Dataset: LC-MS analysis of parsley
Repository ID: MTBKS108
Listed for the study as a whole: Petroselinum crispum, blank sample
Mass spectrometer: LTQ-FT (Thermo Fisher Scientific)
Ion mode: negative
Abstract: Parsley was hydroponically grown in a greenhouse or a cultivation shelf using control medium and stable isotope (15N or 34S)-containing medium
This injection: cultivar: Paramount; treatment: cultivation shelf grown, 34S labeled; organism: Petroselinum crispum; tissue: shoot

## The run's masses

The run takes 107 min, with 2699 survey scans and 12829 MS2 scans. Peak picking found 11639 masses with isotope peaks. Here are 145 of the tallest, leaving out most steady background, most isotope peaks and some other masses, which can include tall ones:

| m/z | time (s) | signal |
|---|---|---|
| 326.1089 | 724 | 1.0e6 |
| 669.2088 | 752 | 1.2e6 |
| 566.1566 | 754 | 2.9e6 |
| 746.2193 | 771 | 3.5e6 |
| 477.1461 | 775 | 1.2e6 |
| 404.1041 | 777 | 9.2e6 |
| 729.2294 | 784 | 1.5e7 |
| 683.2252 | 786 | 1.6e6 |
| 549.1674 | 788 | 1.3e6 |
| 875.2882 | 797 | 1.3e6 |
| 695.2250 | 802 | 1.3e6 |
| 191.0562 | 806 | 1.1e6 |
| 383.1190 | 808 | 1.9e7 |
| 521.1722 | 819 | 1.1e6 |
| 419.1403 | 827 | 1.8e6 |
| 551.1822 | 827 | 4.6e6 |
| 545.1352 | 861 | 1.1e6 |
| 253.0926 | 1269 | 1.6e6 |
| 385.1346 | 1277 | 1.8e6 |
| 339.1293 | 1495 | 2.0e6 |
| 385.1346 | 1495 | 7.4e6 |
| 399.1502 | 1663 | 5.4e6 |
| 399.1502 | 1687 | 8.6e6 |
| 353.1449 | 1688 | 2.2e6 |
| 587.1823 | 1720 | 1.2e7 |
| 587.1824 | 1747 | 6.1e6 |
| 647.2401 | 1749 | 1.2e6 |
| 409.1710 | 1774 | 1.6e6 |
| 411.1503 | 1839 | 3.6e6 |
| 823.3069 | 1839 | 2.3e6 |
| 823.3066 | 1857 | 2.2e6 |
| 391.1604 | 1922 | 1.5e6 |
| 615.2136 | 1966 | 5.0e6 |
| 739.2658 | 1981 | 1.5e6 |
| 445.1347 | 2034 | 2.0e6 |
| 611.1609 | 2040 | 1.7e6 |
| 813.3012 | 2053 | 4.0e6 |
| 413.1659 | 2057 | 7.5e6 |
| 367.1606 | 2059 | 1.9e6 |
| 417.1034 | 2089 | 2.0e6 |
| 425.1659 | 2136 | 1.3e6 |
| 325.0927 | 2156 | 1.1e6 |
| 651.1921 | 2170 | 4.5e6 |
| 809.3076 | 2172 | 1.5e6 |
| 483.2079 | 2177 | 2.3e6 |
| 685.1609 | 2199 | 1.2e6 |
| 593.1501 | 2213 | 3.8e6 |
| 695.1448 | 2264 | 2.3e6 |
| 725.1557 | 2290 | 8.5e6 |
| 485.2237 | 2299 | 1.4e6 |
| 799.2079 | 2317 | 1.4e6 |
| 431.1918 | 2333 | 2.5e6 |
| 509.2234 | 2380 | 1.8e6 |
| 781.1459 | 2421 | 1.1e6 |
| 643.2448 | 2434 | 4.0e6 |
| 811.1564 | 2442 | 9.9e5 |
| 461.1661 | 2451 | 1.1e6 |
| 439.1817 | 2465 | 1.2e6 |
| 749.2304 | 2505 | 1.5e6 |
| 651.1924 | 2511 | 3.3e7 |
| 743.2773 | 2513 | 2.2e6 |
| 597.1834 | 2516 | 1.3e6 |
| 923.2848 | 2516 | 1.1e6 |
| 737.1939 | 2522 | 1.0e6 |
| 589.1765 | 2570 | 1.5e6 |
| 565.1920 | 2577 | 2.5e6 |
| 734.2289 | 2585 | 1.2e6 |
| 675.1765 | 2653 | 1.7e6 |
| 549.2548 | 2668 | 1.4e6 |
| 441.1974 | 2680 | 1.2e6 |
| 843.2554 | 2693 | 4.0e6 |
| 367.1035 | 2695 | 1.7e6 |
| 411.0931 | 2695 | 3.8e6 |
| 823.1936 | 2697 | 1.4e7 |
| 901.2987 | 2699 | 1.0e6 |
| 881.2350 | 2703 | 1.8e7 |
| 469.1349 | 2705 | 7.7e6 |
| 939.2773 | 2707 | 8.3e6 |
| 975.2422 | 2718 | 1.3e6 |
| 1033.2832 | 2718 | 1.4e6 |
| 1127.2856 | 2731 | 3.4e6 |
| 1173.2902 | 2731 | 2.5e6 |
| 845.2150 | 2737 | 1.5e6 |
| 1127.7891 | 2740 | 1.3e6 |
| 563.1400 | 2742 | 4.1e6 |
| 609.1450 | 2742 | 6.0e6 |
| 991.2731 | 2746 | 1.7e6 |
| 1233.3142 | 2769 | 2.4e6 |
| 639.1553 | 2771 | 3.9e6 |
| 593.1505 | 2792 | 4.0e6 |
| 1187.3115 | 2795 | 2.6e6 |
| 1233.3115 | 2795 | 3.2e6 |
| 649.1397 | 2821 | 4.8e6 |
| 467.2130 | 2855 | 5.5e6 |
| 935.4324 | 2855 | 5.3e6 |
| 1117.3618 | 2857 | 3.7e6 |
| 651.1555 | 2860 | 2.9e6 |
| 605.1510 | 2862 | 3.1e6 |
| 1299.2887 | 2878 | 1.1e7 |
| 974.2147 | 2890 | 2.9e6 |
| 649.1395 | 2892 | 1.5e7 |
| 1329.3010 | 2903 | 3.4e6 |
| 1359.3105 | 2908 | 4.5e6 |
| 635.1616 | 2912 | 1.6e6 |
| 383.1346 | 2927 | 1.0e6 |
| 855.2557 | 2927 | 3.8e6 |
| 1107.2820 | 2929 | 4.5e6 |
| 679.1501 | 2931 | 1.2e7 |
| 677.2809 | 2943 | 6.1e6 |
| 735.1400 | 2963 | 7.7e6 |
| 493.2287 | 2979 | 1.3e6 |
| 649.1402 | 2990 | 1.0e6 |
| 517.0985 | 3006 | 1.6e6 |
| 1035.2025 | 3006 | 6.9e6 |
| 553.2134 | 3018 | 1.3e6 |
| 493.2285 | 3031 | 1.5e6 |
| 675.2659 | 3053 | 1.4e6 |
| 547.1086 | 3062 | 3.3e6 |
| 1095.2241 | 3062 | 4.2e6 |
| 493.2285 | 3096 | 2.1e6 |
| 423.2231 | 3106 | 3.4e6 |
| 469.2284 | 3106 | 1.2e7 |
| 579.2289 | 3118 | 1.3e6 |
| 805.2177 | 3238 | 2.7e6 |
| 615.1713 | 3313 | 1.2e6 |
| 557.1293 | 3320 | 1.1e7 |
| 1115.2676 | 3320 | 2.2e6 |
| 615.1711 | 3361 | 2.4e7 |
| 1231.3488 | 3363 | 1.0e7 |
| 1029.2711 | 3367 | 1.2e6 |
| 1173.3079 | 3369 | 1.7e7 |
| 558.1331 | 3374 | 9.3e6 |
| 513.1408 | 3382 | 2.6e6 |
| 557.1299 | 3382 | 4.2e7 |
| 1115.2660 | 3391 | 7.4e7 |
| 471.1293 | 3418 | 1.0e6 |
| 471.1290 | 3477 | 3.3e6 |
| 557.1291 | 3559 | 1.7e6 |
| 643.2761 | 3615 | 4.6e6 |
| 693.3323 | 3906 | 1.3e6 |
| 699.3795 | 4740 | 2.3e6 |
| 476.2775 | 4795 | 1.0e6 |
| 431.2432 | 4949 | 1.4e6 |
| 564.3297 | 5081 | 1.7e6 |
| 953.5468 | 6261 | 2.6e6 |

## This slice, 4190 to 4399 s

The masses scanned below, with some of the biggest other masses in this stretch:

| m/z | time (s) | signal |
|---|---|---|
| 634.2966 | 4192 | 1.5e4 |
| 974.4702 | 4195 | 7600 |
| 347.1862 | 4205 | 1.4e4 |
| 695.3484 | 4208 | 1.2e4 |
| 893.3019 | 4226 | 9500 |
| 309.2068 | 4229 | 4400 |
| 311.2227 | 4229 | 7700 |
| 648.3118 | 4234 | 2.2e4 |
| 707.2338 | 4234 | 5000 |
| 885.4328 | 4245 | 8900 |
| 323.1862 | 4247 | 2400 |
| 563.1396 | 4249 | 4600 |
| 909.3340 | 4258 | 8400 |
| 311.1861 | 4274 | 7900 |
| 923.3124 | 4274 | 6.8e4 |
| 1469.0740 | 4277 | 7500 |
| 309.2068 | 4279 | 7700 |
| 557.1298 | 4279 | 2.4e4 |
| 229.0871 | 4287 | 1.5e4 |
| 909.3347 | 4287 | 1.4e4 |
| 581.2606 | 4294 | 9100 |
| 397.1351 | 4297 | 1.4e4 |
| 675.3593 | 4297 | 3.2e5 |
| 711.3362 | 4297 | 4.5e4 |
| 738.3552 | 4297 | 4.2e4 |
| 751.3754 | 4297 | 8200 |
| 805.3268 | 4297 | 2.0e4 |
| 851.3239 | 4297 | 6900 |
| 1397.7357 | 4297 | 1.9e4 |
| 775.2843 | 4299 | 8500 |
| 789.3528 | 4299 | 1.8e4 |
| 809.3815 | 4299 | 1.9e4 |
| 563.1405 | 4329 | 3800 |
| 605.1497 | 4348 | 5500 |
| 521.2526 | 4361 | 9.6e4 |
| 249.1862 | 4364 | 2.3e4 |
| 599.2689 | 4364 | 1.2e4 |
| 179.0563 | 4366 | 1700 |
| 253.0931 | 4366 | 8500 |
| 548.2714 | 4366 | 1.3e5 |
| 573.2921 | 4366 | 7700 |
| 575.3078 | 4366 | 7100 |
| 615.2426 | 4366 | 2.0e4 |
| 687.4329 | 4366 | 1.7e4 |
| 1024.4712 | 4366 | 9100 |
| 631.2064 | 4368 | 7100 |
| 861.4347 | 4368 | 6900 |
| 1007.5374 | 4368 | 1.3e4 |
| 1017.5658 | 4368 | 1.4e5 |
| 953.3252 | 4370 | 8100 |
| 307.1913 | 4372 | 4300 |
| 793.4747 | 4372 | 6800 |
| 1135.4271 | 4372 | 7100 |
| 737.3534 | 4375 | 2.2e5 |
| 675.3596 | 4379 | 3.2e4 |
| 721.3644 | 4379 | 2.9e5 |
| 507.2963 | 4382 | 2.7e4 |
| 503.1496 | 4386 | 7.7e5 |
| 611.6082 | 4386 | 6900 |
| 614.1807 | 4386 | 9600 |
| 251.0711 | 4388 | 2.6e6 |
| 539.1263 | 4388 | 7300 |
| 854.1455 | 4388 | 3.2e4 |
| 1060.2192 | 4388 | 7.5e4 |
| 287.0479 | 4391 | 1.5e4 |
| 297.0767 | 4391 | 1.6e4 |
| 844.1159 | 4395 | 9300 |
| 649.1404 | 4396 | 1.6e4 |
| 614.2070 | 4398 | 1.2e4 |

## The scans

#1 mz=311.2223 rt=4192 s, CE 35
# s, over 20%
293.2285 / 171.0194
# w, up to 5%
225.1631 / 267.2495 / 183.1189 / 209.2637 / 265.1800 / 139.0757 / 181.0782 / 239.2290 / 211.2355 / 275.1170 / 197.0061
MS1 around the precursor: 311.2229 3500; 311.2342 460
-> Tentative composition C18H31O4-. Much of the strong signal is not assigned to this ion.

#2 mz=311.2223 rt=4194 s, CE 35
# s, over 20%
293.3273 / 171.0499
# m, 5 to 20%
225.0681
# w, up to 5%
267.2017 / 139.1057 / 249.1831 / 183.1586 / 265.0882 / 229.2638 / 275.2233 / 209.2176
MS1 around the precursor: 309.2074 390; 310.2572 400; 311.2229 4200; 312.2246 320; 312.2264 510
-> Tentative composition C18H31O4-. Much of the strong signal is not assigned to this ion.

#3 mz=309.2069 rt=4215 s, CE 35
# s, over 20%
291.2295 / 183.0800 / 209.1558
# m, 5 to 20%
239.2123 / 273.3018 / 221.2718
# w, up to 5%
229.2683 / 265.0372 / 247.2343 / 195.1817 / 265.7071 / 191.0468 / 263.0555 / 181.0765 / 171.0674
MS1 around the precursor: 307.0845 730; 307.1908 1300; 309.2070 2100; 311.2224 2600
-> Tentative composition C18H29O4-. Much of the strong signal is not assigned to this ion.

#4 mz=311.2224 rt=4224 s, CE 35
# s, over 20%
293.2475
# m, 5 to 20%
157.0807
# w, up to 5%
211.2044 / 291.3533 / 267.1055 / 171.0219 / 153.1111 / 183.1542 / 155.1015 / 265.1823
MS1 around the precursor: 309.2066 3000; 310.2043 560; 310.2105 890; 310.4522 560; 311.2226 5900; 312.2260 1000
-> Tentative composition C18H31O4-. This scan alone may not settle the call. Much of the strong signal is not assigned to this ion.

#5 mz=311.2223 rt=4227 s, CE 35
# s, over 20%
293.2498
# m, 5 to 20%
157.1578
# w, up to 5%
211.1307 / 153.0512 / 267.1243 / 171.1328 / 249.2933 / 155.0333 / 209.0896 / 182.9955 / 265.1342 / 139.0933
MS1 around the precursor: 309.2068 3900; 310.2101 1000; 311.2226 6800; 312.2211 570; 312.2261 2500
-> Tentative composition C18H31O4-. This scan alone may not settle the call. Much of the strong signal is not assigned to this ion.

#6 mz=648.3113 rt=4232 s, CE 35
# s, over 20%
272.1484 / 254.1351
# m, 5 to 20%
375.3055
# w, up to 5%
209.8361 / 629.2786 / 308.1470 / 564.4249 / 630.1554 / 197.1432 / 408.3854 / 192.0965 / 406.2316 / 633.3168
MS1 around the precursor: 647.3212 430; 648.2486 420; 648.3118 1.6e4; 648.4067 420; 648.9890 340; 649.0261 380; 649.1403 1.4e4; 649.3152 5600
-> Formula candidates: C36H46N3O6S- 0.09.

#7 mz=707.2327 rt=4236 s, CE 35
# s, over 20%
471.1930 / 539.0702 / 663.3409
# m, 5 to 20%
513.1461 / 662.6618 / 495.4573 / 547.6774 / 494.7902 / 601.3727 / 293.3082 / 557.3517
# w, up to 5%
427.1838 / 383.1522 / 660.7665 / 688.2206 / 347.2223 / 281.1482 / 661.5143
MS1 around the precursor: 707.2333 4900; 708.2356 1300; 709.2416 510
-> Formula candidates: C29H43N2O16S- 0.17.

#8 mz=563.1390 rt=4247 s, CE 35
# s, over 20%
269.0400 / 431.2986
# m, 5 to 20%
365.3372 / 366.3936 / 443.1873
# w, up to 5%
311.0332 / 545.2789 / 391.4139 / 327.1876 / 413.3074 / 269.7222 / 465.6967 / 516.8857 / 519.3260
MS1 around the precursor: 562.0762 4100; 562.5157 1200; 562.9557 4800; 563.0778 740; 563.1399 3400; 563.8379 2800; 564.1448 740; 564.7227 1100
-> Ion C26H27O14-, likely [M-H]- of C26H28O14; structure open. This scan alone may not settle the call. The spectrum may be mixed.
Candidates for C26H28O14 [M-H]-, with the chance of each:
- 0.16 Apiin, O=c1cc(-c2ccc(O)cc2)oc2cc(OC3OC(CO)C(O)C(O)C3OC3OCC(O)(CO)C3O)cc(O)c12
- 0.84 something else

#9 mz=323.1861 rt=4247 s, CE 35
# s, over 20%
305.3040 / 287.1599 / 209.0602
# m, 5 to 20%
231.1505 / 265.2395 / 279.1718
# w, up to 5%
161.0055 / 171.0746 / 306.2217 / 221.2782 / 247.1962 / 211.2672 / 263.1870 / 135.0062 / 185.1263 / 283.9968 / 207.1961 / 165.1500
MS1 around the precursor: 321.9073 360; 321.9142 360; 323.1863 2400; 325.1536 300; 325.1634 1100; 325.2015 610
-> Tentative composition C18H27O5-. Much of the strong signal is not assigned to this ion.

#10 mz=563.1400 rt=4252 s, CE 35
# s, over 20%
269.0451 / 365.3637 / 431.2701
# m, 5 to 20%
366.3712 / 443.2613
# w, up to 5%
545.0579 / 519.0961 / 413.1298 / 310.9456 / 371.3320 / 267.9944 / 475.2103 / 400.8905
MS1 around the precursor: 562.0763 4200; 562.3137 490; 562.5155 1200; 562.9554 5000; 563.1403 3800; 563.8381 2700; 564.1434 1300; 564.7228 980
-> Ion C26H27O14-, likely [M-H]- of C26H28O14; structure open.
Annotated peaks:
- m/z 269.0451 C15H9O5-
Candidates for C26H28O14 [M-H]-, with the chance of each:
- 0.20 Apiin, O=c1cc(-c2ccc(O)cc2)oc2cc(OC3OC(CO)C(O)C(O)C3OC3OCC(O)(CO)C3O)cc(O)c12
- 0.80 something else

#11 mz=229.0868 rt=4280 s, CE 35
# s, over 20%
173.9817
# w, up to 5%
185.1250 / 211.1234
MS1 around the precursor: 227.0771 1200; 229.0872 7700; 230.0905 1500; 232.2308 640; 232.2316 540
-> Tentative composition C14H13O3-. This ion alone may not settle the call. Much of the strong signal is not assigned to this ion.

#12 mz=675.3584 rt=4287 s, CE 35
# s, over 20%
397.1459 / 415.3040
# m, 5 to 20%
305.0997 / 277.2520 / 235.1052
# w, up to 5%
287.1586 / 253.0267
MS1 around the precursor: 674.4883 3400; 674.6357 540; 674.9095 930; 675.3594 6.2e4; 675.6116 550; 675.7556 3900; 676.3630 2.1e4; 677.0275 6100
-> Formula candidates: C27H56N4O13P- 0.17.

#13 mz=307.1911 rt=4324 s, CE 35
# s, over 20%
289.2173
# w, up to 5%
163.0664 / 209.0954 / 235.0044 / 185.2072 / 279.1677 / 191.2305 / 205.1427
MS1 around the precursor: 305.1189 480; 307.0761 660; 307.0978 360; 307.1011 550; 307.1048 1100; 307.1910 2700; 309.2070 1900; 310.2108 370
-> Tentative composition C18H27O4-. Much of the strong signal is not assigned to this ion. The spectrum may be mixed.

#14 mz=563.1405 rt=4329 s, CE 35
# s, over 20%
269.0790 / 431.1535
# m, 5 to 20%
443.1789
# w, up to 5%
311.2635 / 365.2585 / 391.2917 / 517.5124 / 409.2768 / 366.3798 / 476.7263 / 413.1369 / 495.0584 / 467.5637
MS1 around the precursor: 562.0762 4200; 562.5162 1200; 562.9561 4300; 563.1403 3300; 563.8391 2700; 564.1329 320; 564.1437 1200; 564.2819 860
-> Tentative composition C26H27O14-. This scan alone may not settle the call. Much of the strong signal is not assigned to this ion. The spectrum may be mixed.

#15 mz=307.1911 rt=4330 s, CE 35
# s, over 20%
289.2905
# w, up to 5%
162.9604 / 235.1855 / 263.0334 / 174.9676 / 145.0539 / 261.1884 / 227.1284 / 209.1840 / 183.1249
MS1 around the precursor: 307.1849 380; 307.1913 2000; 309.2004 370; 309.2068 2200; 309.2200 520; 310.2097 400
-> Tentative composition C18H27O4-. This scan alone may not settle the call. Much of the strong signal is not assigned to this ion.

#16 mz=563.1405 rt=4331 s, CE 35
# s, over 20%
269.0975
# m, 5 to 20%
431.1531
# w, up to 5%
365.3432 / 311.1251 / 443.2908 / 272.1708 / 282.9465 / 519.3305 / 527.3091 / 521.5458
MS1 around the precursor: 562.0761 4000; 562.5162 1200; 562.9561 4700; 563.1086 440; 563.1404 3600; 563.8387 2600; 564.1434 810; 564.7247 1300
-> Formula candidates: C18H33N2O14P2- 0.38. The spectrum may be mixed.

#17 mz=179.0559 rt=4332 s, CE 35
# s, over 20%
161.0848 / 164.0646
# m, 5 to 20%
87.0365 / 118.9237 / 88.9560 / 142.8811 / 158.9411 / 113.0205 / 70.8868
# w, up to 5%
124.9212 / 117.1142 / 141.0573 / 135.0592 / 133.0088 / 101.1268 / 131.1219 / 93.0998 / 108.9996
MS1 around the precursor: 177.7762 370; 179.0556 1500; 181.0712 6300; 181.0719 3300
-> Tentative composition C6H11O6-. Much of the strong signal is not assigned to this ion.

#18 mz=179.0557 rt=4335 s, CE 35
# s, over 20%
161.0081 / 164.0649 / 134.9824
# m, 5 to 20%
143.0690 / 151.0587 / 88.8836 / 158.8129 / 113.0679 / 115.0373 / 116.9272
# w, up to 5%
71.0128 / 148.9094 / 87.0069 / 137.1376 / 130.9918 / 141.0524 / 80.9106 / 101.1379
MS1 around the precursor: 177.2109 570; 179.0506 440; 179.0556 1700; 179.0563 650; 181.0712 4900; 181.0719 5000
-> Tentative composition C6H11O6-. This scan alone may not settle the call. Much of the strong signal is not assigned to this ion.

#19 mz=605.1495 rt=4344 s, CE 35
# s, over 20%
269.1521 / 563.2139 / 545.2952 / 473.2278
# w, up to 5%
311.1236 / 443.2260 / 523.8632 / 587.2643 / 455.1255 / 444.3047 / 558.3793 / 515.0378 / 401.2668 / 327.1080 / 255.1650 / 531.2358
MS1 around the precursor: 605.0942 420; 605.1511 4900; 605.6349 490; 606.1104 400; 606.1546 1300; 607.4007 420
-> Composition C28H29O15-; not identified further. This scan alone may not settle the call. Much of the strong signal is not assigned to this ion.

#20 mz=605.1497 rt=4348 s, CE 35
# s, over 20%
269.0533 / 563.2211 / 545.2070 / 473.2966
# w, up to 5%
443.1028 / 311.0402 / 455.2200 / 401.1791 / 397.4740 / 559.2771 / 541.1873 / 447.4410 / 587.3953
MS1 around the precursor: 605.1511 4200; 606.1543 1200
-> Composition C28H29O15-; not identified further. This scan alone may not settle the call. Much of the strong signal is not assigned to this ion.

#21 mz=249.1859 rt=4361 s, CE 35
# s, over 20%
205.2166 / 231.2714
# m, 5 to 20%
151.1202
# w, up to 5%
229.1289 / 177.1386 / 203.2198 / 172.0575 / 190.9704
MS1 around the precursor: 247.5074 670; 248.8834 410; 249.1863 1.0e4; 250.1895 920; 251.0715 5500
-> Tentative composition C16H25O2-. This scan alone may not settle the call. Much of the strong signal is not assigned to this ion.

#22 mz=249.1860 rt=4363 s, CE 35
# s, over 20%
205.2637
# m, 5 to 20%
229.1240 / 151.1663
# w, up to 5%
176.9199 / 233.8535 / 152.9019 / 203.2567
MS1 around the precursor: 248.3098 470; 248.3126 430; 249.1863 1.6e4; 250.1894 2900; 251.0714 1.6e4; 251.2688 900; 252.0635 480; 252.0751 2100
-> Tentative composition C16H25O2-. This scan alone may not settle the call. Much of the strong signal is not assigned to this ion.

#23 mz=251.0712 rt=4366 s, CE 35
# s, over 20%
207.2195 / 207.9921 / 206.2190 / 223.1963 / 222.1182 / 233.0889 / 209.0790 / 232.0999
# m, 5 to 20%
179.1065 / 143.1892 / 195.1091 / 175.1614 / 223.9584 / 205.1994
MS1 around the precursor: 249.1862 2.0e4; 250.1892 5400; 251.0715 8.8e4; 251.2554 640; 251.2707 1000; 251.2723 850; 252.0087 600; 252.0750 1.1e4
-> Tentative composition C16H11O3-. This scan alone may not settle the call.

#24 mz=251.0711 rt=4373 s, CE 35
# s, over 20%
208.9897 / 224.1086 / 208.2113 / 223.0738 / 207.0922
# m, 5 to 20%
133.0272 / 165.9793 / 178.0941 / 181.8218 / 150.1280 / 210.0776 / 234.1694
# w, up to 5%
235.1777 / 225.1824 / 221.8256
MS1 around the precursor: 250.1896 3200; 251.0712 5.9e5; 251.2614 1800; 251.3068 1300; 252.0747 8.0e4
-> Tentative composition C16H11O3-. This scan alone may not settle the call.

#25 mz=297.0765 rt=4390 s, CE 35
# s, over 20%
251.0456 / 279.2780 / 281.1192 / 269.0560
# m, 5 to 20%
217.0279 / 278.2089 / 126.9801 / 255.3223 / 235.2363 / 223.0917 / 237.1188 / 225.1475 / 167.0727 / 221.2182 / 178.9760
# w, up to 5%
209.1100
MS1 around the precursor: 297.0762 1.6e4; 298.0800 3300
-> This mass peaks at the same time as that of scan 23, and the two masses fit one molecule, C16H12O3, as [M-H]- there and [M+HCOO]- here. The ion is then C17H13O5-.

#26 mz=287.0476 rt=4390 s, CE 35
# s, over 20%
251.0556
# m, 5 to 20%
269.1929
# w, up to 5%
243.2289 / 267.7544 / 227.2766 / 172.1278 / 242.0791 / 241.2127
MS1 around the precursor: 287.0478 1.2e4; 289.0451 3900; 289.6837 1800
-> This mass peaks at the same time as that of scan 23, and the two masses fit one molecule, C16H12O3, as [M-H]- there and [M+Cl]- here. The ion is then C16H12ClO3-.

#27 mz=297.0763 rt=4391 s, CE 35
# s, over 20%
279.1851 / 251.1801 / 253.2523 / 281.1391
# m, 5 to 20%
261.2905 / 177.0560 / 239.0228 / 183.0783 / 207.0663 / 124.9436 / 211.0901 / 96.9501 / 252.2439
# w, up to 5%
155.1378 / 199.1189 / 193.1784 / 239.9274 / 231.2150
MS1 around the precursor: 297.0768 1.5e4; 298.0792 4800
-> This mass peaks at the same time as that of scan 23, and the two masses fit one molecule, C16H12O3, as [M-H]- there and [M+HCOO]- here. So this ion is probably C17H13O5-.

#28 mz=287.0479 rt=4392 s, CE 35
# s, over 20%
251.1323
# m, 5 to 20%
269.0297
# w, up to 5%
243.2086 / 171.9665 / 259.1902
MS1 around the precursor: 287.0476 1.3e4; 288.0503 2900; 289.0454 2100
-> This mass peaks at the same time as that of scan 23, and the two masses fit one molecule, C16H12O3, as [M-H]- there and [M+Cl]- here. That would make the ion C16H12ClO3-.

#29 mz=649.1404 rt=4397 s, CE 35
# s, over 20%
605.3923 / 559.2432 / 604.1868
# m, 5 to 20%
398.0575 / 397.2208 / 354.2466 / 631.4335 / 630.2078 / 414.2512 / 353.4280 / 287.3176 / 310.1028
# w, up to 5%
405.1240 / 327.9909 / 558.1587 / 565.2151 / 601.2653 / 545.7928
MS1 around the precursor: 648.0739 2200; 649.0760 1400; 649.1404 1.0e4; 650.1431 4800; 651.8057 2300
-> Tentative composition C29H29O17-. Much of the strong signal is not assigned to this ion.

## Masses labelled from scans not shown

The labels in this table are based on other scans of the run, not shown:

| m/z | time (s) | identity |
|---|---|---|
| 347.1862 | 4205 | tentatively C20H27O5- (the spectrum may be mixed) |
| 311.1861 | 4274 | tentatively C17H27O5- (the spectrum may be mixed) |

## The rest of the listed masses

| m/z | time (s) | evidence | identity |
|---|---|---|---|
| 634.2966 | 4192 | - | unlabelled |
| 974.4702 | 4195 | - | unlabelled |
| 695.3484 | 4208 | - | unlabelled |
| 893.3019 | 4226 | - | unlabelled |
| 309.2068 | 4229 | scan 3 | tentatively C18H29O4- (the spectrum may be mixed) |
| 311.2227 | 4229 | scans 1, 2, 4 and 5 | tentatively C18H31O4- (the spectrum may be mixed) |
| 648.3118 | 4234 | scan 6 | unlabelled |
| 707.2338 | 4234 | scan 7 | unlabelled |
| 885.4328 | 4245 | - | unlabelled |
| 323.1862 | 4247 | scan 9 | tentatively C18H27O5- (the spectrum may be mixed) |
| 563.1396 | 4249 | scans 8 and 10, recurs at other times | probably C26H28O14 [M-H]- (the spectrum may be mixed) (perhaps background, or a peak's tail) |
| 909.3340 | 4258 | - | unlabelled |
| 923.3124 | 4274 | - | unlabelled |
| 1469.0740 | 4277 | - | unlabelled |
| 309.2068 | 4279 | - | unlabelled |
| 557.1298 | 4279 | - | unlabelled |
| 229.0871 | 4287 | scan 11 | tentatively C14H13O3- (the spectrum may be mixed) |
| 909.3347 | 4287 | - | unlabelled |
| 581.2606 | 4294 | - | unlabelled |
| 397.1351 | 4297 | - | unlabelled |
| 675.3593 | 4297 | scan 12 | unlabelled |
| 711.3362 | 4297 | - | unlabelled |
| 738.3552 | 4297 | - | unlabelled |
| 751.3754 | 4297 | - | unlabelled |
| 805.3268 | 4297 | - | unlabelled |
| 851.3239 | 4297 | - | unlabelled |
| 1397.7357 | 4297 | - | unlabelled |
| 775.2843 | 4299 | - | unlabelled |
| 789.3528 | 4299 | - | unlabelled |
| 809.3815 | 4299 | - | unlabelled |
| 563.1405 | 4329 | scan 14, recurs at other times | tentatively C26H27O14- (the spectrum may be mixed) (perhaps background, or a peak's tail) |
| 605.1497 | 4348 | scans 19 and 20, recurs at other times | probably C28H29O15- (the spectrum may be mixed) (perhaps background, or a peak's tail) |
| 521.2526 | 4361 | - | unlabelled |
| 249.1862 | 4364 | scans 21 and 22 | tentatively C16H25O2- (the spectrum may be mixed) |
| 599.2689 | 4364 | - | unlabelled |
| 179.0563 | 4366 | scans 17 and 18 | tentatively C6H11O6- (the spectrum may be mixed) |
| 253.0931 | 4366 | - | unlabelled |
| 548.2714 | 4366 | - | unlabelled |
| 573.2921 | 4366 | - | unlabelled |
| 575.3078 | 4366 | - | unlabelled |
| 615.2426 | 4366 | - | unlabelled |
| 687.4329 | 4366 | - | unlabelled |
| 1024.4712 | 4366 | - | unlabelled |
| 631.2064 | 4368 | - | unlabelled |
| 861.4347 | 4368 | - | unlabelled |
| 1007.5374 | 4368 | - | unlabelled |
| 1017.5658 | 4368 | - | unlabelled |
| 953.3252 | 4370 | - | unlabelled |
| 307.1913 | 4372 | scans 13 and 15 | tentatively C18H27O4- (the spectrum may be mixed) |
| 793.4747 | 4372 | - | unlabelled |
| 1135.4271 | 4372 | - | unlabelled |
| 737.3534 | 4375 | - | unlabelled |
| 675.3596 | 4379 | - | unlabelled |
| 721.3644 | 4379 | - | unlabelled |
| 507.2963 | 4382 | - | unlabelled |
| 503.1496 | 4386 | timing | probably [2M-H]- of the molecule that gives 251.0711 (tentatively C16H12O3) |
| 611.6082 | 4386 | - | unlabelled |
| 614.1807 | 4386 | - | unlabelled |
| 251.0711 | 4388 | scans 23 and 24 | tentatively C16H11O3-, which with 297.0767, 287.0479 and 503.1496 fits [M-H]- of C16H12O3 |
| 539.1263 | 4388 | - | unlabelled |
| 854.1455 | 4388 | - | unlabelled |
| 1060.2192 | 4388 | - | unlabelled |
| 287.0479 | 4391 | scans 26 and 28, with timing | probably [M+Cl]- of the molecule that gives 251.0711 (tentatively C16H12O3) |
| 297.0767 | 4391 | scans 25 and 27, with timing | probably [M+HCOO]- of the molecule that gives 251.0711 (tentatively C16H12O3) |
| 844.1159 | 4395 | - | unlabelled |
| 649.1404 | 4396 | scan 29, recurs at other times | tentatively C29H29O17- (the spectrum may be mixed) (perhaps background, or a peak's tail) |
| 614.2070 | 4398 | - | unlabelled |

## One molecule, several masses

- At 4388 s, 4 masses probably come from one molecule, C16H12O3: 251.0711 [M-H]-, 297.0767 [M+HCOO]-, 287.0479 [M+Cl]- and 503.1496 [2M-H]-.